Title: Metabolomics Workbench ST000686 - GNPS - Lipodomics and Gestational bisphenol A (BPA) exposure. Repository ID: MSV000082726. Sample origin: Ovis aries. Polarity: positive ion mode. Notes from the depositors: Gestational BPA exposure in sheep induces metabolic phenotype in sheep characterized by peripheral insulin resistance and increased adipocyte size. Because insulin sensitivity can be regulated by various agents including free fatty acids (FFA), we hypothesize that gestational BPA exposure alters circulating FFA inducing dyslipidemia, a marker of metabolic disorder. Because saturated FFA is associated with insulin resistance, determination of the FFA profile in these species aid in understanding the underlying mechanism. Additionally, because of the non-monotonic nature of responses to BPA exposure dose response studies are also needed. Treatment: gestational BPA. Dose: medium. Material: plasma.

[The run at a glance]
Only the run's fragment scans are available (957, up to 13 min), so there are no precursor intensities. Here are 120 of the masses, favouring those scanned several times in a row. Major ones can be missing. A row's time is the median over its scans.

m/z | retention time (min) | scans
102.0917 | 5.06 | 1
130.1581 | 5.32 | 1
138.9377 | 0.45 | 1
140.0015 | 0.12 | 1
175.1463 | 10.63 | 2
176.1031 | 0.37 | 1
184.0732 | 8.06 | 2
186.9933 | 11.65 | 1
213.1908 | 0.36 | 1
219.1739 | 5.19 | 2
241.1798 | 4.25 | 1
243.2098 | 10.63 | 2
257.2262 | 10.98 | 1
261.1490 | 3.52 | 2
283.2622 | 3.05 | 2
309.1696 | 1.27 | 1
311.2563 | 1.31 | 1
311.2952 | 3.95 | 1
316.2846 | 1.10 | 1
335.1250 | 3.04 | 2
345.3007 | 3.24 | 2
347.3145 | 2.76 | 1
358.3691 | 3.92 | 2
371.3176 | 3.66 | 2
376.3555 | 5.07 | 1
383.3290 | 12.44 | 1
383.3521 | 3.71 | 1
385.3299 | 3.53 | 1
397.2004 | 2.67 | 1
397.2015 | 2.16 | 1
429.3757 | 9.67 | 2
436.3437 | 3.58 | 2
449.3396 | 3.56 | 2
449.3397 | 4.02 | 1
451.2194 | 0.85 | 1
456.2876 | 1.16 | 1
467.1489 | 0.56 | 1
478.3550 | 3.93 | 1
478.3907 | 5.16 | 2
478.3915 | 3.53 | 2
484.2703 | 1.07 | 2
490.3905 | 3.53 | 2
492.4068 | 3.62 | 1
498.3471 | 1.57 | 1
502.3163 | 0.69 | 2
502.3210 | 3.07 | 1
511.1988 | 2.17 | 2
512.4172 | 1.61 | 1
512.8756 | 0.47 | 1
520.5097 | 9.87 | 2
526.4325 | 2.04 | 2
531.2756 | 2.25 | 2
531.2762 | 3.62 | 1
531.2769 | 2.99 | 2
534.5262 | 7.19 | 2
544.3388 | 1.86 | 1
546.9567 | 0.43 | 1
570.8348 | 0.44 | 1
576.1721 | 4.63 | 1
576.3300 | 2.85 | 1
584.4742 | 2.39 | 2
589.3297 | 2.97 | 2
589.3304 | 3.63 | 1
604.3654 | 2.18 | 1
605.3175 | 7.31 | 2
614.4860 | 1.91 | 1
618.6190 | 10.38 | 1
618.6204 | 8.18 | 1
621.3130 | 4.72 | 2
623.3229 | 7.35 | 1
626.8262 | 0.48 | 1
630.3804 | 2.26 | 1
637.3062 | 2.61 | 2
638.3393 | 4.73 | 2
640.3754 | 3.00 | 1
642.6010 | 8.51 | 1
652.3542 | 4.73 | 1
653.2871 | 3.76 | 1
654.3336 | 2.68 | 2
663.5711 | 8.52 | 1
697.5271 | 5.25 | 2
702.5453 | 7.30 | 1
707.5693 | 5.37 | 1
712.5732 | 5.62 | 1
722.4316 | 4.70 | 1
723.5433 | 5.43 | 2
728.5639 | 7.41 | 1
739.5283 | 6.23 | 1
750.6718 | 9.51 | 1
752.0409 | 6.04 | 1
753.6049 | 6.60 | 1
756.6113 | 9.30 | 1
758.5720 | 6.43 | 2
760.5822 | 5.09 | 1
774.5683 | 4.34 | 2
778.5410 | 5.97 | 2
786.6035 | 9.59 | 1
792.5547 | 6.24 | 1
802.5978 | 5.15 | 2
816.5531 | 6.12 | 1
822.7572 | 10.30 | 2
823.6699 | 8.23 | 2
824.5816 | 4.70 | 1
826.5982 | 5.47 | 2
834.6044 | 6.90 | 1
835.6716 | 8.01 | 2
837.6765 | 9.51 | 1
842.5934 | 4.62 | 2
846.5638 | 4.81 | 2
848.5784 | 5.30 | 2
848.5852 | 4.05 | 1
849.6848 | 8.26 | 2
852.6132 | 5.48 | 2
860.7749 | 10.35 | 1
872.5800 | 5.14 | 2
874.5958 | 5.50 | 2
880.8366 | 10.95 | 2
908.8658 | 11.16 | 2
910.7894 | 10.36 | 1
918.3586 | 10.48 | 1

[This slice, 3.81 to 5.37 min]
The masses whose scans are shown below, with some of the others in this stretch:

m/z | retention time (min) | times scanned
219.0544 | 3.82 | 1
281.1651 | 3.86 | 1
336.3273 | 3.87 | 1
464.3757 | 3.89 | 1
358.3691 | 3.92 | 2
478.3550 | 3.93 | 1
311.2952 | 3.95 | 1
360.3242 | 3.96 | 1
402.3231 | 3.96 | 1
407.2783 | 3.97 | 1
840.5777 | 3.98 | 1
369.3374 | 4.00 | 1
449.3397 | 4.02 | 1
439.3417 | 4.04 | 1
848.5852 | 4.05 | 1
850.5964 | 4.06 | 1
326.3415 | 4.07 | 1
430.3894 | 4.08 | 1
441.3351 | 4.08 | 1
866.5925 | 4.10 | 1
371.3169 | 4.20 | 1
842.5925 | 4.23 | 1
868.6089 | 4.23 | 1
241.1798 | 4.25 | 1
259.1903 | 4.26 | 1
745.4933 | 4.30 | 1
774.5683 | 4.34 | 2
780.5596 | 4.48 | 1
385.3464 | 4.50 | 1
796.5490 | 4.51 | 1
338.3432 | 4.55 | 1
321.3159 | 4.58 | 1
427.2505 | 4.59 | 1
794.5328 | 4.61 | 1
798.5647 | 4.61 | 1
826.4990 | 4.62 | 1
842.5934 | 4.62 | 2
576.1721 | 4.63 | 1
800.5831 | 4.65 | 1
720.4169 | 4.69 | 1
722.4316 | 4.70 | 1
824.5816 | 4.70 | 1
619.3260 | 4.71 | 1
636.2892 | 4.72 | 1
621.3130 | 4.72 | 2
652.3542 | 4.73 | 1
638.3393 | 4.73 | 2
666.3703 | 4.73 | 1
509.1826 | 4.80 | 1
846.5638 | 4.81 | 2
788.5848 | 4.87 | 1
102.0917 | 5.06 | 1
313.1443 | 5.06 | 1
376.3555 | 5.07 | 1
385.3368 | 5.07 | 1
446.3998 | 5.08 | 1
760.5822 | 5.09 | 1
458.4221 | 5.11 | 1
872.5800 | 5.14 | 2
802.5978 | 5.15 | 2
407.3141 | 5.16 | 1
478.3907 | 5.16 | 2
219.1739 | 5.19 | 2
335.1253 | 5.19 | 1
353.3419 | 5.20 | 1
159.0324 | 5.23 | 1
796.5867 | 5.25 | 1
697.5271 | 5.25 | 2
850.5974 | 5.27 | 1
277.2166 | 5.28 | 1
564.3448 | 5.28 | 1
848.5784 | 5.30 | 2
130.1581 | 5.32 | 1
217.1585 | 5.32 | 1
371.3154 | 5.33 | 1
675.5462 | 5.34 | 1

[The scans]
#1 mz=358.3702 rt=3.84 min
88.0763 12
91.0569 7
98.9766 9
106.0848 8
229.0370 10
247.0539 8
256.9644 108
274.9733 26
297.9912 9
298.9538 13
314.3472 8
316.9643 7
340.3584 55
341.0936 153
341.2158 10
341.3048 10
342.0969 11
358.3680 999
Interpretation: Tentative composition C22H48NO2+.

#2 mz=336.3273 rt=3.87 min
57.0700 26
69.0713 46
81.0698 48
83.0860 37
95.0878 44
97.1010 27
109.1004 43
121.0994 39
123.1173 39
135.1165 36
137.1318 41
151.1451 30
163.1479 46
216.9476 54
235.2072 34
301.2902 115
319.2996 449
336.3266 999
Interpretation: Composition C22H42NO+; not identified further.
Peaks:
- 57.0700 = C4H9+
- 81.0698 = C6H9+
- 83.0860 = C6H11+
- 97.1010 = C7H13+
- 109.1004 = C8H13+
- 123.1173 = C9H15+
- 135.1165 = C10H15+
- 137.1318 = C10H17+ loss of C12H25NO
- 163.1479 = C12H19+ loss of C10H23NO
- 235.2072 = C16H27O+ loss of C6H15N
- 301.2902 = C22H37+ loss of H2O + NH3
- 319.2996 = C22H39O+ loss of NH3
- 336.3266 = precursor

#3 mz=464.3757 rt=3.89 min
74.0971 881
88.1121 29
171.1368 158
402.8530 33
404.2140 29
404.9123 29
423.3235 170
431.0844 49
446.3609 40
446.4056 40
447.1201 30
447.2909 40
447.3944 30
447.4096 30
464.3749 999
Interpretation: Tentative composition C28H50NO4+. Class: Steroids and steroid derivatives. A better scan would help confirm this.
Peaks:
- 74.0971 = C4H12N+
- 171.1368 = C10H19O2+
- 446.3609 = C28H48NO3+ loss of H2O
- 464.3749 = precursor

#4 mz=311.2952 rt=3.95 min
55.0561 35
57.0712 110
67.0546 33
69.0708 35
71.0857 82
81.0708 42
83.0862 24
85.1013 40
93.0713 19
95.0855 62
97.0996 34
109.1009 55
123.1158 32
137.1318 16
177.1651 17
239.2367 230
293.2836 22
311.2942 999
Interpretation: Composition C20H39O2+; not identified further.
Peaks:
- 57.0712 = C4H9+
- 67.0546 = C5H7+
- 69.0708 = C5H9+
- 71.0857 = C5H11+
- 81.0708 = C6H9+
- 83.0862 = C6H11+
- 85.1013 = C6H13+
- 95.0855 = C7H11+
- 109.1009 = C8H13+
- 123.1158 = C9H15+ loss of C11H24O2
- 137.1318 = C10H17+ loss of C10H22O2
- 239.2367 = C16H31O+ loss of C4H8O
- 293.2836 = C20H37O+ loss of H2O
- 311.2942 = precursor

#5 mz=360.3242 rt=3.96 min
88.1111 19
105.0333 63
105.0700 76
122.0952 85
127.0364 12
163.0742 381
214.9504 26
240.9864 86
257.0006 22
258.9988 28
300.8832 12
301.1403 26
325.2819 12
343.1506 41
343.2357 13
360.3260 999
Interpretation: Composition C24H42NO+; not identified further.

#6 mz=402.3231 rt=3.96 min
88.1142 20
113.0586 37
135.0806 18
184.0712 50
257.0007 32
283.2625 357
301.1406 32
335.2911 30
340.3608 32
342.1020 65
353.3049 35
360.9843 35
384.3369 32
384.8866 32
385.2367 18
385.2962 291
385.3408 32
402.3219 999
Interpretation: Tentative composition C22H44NO5+.
Peaks:
- 113.0586 = C6H9O2+
- 135.0806 = C9H11O+
- 283.2625 = C18H35O2+ loss of C4H9NO3
- 385.2962 = C22H41O5+ loss of NH3
- 402.3219 = precursor

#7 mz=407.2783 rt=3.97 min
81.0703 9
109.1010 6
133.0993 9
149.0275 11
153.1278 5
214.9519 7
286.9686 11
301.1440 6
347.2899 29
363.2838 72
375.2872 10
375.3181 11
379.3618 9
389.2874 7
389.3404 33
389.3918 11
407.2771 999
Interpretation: Low-mass fragments fit 109.1010 C8H13+, 81.0703 C6H9+. Formula: undetermined. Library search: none.

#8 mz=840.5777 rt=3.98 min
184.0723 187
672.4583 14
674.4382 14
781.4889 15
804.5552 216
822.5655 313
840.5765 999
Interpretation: Neutral losses: H2O to 822.5655, 2 H2O to 804.5552. Formula: undetermined. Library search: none.

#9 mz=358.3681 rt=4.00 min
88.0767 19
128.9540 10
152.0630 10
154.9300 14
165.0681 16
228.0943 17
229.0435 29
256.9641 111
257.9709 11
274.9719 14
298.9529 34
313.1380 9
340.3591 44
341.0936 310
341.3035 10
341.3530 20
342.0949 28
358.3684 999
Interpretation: Tentative composition C22H48NO2+.

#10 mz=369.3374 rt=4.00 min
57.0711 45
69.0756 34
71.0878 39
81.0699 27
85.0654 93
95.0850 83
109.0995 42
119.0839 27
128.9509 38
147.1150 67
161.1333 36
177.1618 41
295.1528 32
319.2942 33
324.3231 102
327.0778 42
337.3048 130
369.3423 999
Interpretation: Low-mass fragments fit 161.1333 C12H17+, 81.0699 C6H9+, 57.0711 C4H9+. Formula: undetermined. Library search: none.

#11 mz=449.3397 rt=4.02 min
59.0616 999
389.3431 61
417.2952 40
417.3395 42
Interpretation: Tentative composition C29H46NaO2+. This ion alone may not settle the call.

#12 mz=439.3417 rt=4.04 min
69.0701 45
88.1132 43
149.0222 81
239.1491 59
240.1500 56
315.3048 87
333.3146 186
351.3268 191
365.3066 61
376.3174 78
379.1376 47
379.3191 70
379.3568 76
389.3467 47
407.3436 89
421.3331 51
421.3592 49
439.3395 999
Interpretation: Neutral losses: C2H4O2 to 379.3191. Low-mass fragments fit 88.1132 C5H14N+, 69.0701 C5H9+. Formula: undetermined. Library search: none.

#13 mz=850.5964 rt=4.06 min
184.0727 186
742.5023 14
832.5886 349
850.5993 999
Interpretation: Probably PC 40:6;O, C48H84NO9P, as [M+H]+.
Peaks:
- 184.0727 = C5H15NO4P+
- 742.5023 = C40H73NO9P+ loss of C8H12
- 832.5886 = C48H83NO8P+ loss of H2O
- 850.5993 = precursor

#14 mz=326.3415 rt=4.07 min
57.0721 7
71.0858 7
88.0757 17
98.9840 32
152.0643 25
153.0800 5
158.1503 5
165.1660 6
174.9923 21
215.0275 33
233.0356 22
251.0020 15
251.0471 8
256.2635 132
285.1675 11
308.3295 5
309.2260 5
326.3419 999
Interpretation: Ion C21H44NO+, likely [M+H]+ of C21H43NO; structure open.
Candidates for C21H43NO [M+H]+, with the chance of each:
- amylamine-C16:0, CCCCCCCCCCCCCCCC(=O)NCCCCC, p=0.10
- N-(3-methylbutyl)hexadecanamide, CCCCCCCCCCCCCCCC(=O)NCCC(C)C, p=0.05
- CCCCCCCCCCCCCCCC(=O)NCC(C)CC (in silico), p=0.05
- none of these, p=0.80
Peaks:
- 71.0858 = C5H11+
- 88.0757 = C4H10NO+
- 256.2635 = C16H34NO+ loss of C5H10
- 326.3419 = precursor

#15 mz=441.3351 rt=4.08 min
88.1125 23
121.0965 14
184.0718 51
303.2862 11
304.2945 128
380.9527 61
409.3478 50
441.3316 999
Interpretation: Low-mass fragments fit 121.0965 C4H13N2O2+, 88.1125 C5H14N+. Formula: undetermined. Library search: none.

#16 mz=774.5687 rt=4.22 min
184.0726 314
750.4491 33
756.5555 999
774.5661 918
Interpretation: A weak lead: PC 34:2;O, C42H80NO9P, [M+H]+. A better scan would help confirm this.
Peaks:
- 184.0726 = C5H15NO4P+
- 756.5555 = C42H79NO8P+ loss of H2O
- 774.5661 = precursor

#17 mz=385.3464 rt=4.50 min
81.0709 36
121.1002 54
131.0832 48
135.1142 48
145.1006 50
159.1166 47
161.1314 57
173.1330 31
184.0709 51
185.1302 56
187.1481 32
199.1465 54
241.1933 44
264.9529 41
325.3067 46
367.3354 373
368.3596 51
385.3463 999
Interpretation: Composition C27H45O+; not identified further. Class: Steroids and steroid derivatives.
Peaks:
- 81.0709 = C6H9+
- 121.1002 = C9H13+
- 145.1006 = C11H13+
- 159.1166 = C12H15+
- 161.1314 = C12H17+
- 173.1330 = C13H17+
- 187.1481 = C14H19+ loss of C13H26O
- 199.1465 = C15H19+ loss of C12H26O
- 241.1933 = C18H25+ loss of C9H20O
- 367.3354 = C27H43+ loss of H2O
- 385.3463 = precursor

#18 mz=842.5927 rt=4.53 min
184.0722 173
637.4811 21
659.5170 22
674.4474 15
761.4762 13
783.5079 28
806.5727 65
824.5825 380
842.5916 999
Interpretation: Neutral losses: H2O to 824.5825, 2 H2O to 806.5727. Formula: undetermined. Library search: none.

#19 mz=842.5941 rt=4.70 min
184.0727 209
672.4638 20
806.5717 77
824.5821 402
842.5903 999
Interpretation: Neutral losses: H2O to 824.5821, 2 H2O to 806.5717. Formula: undetermined. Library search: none.

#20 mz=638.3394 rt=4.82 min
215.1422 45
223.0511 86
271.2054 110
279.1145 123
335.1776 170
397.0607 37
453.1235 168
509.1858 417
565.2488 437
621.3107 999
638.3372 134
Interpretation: Tentative composition C33H54NO7P2+.
Candidates for C33H50O7P2 [M+NH4]+, with the chance of each:
- CC(C)(C)c1ccc(OP2OCC3(CO2)COP(=O)(Oc2ccc(C(C)(C)C)cc2C(C)(C)C)OC3)c(C(C)(C)C)c1, p=0.39
- none of these, p=0.61
Peaks:
- 215.1422 = C15H19O+
- 271.2054 = C19H27O+
- 453.1235 = C21H27O7P2+ loss of C12H27N
- 509.1858 = C25H35O7P2+ loss of C8H19N
- 565.2488 = C29H43O7P2+ loss of C4H11N
- 621.3107 = C33H51O7P2+ loss of NH3
- 638.3372 = precursor

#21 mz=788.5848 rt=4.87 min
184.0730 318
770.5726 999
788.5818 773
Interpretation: Ion C43H83NO9P+, likely [M+H]+ of C43H82NO9P; structure open. Class: Glycerophospholipids. A better scan would help confirm this.
Peaks:
- 184.0730 = C5H15NO4P+
- 770.5726 = C43H81NO8P+ loss of H2O
- 788.5818 = precursor

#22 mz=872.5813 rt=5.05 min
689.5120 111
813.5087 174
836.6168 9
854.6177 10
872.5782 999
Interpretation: Probably PC 40:6;O, C48H84NO9P, as [M+Na]+.
Peaks:
- 813.5087 = C45H75NaO9P+ loss of C3H9N
- 872.5782 = precursor

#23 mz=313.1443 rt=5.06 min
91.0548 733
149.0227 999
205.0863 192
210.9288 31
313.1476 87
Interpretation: Likely Benzyl butyl phthalate, CCCCOC(=O)c1ccccc1C(=O)OCc1ccccc1 or a close isomer (C19H20O4, [M+H]+). Class: Benzene and substituted derivatives.
Peaks:
- 91.0548 = C7H7+
- 149.0227 = C8H5O3+ loss of C11H16O
- 205.0863 = C12H13O3+ loss of C7H8O

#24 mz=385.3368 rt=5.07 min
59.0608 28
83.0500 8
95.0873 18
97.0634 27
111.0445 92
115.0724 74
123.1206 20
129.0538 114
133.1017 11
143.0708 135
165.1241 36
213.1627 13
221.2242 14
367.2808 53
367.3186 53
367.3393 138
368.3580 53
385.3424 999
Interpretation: Low-mass fragments fit 133.1017 C10H13+, 83.0500 C5H7O+, 59.0608 C2H7N2+. Formula: undetermined. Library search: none.

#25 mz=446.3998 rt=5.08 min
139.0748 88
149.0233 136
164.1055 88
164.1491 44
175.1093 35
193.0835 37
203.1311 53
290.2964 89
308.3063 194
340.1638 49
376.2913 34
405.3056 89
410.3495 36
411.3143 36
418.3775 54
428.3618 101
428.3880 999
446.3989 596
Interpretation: Tentative composition C29H52NO2+.
Candidates for C29H51NO2 [M+H]+, with the chance of each:
- Cc1c(C)c2c(c(C)c1NO)CCC(C)(CCCC(C)CCCC(C)CCCC(C)C)O2, p=0.10
- Cc1c(N)c(C)c2c(c1CO)OC(C)(CCCC(C)CCCC(C)CCCC(C)C)CC2 (in silico), p=0.04
- none of these, p=0.86
Peaks:
- 139.0748 = C8H11O2+
- 164.1055 = C10H14NO+
- 428.3880 = C29H50NO+ loss of H2O
- 446.3989 = precursor

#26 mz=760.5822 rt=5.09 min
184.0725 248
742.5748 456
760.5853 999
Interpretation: Ion C42H83NO8P+, likely [M+H]+ of C42H82NO8P; structure open.
Peaks:
- 184.0725 = C5H15NO4P+
- 742.5748 = C42H81NO7P+ loss of H2O
- 760.5853 = precursor

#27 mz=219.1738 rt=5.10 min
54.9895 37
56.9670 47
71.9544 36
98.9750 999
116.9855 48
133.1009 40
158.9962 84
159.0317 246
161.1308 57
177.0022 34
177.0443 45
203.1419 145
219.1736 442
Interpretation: Tentative composition C15H23O+. A better scan would help confirm this. Much of the strong signal is not assigned to this ion.

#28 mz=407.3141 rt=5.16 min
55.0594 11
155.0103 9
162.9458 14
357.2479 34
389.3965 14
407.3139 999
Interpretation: Tentative composition C23H44NaO4+. This ion alone may not settle the call.

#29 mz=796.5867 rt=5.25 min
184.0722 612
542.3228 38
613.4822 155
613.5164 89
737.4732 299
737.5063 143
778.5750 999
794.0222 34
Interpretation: Ion C45H83NO8P+, likely [M+H]+ of C45H82NO8P; structure open. Class: Glycerophospholipids.
Peaks:
- 184.0722 = C5H15NO4P+
- 613.5164 = C40H69O4+ loss of C5H14NO4P
- 737.5063 = C42H74O8P+ loss of C3H9N
- 778.5750 = C45H81NO7P+ loss of H2O

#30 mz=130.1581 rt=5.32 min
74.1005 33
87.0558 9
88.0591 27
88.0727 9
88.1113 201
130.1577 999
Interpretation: Composition C8H20N+; not identified further. Class: Organonitrogen compounds.
Peaks:
- 88.1113 = C5H14N+ loss of C3H6
- 130.1577 = precursor

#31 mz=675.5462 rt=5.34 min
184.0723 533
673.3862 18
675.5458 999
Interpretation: Lipid: SM 32:1;O2 (C37H75N2O6P, [M+H]+). Sum composition; the individual chains are not resolved.
Peaks:
- 184.0723 = C5H15NO4P+
- 675.5458 = precursor

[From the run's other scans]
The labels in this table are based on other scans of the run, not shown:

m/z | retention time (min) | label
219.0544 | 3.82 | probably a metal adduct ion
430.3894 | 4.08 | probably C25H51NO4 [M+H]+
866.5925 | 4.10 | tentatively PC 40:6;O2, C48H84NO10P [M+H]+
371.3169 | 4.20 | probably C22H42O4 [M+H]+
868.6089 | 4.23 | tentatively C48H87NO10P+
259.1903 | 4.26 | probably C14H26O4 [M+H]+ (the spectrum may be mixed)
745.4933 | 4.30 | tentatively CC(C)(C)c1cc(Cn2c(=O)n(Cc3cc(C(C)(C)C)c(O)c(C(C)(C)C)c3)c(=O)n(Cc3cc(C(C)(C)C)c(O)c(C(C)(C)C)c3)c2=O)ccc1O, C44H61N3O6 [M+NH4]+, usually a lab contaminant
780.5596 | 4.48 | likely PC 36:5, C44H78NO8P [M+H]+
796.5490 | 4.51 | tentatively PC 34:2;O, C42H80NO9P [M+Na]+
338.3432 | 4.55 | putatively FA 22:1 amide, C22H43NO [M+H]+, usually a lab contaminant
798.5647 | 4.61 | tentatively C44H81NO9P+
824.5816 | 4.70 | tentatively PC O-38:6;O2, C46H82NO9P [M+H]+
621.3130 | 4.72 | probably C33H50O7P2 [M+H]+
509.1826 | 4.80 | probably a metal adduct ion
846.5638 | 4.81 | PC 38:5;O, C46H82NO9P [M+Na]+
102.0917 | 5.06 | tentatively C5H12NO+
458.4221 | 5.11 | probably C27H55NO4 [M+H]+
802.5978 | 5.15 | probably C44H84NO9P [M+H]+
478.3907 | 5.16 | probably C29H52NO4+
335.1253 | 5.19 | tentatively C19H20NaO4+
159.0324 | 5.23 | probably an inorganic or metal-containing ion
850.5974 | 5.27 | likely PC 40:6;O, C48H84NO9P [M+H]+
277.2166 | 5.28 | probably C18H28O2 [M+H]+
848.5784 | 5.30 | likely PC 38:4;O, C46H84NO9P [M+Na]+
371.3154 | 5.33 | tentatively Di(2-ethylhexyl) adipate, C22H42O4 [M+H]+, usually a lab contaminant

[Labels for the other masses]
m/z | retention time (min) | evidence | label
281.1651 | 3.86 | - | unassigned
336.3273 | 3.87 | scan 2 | C22H42NO+
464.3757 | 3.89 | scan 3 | tentatively C28H50NO4+
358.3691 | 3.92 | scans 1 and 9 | tentatively C22H48NO2+
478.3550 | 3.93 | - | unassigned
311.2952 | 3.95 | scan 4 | C20H39O2+
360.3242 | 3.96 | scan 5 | probably C24H42NO+
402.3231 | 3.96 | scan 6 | tentatively C22H44NO5+
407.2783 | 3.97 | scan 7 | unassigned
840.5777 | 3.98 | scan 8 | unassigned
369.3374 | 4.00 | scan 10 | unassigned
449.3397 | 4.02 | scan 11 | tentatively C29H46NaO2+
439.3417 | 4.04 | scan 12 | unassigned
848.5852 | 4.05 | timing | probably [M+H-H2O]+ of the molecule that gives 866.5925 (tentatively PC 40:6;O2)
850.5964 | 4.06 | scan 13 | likely PC 40:6;O, C48H84NO9P [M+H]+
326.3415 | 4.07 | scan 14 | probably C21H43NO [M+H]+
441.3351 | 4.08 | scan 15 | unassigned
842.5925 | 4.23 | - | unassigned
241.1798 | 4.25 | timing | probably [M+H-H2O]+ of the molecule that gives 259.1903 (C14H26O4)
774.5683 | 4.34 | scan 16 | tentatively PC 34:2;O, C42H80NO9P [M+H]+
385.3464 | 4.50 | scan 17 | C27H45O+
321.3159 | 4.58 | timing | probably [M+H-NH3]+ of the molecule that gives 338.3432 (putatively FA 22:1 amide), usually a lab contaminant
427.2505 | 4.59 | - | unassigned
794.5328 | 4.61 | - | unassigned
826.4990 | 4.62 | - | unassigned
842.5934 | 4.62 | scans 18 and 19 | unassigned
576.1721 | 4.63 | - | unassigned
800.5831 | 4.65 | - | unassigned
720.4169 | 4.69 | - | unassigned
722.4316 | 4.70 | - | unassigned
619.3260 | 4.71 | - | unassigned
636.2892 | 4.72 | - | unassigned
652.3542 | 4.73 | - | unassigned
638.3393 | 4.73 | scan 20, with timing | probably [M+NH4]+ of the molecule that gives 621.3130 (C33H50O7P2)
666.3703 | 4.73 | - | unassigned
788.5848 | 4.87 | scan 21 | probably C43H82NO9P [M+H]+
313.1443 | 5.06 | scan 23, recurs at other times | likely Benzyl butyl phthalate or an isomer, C19H20O4 [M+H]+, usually a lab contaminant (perhaps background, or a peak's tail)
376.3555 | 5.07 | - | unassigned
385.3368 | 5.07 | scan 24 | unassigned
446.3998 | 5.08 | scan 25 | tentatively C29H52NO2+
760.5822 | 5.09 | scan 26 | probably C42H82NO8P [M+H]+
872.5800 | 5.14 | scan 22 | likely PC 40:6;O, C48H84NO9P [M+Na]+
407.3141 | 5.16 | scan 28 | tentatively C23H44NaO4+
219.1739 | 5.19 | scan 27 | tentatively C15H23O+ (the spectrum may be mixed)
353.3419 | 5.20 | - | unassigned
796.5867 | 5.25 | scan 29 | probably C45H82NO8P [M+H]+
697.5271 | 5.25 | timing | probably [M+Na]+ of the molecule that gives 675.5462 (SM 32:1;O2)
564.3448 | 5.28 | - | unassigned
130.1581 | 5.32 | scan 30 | C8H20N+
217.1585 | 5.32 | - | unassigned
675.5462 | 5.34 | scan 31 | SM 32:1;O2, C37H75N2O6P [M+H]+

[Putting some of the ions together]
- At 4.10 min, 2 masses probably come from one molecule, tentatively PC 40:6;O2 (C48H84NO10P): 866.5925 [M+H]+ and 848.5852 [M+H-H2O]+.
- At 4.26 min, 2 masses probably come from one molecule, C14H26O4: 259.1903 [M+H]+ and 241.1798 [M+H-H2O]+.
- At 4.55 min, 2 masses probably come from one molecule, putatively FA 22:1 amide (C22H43NO), usually a lab contaminant: 338.3432 [M+H]+ and 321.3159 [M+H-NH3]+.
- At 4.72 min, 2 masses probably come from one molecule, C33H50O7P2: 621.3130 [M+H]+ and 638.3393 [M+NH4]+.
- At 5.34 min, 2 masses probably come from one molecule, SM 32:1;O2 (C37H75N2O6P): 675.5462 [M+H]+ and 697.5271 [M+Na]+.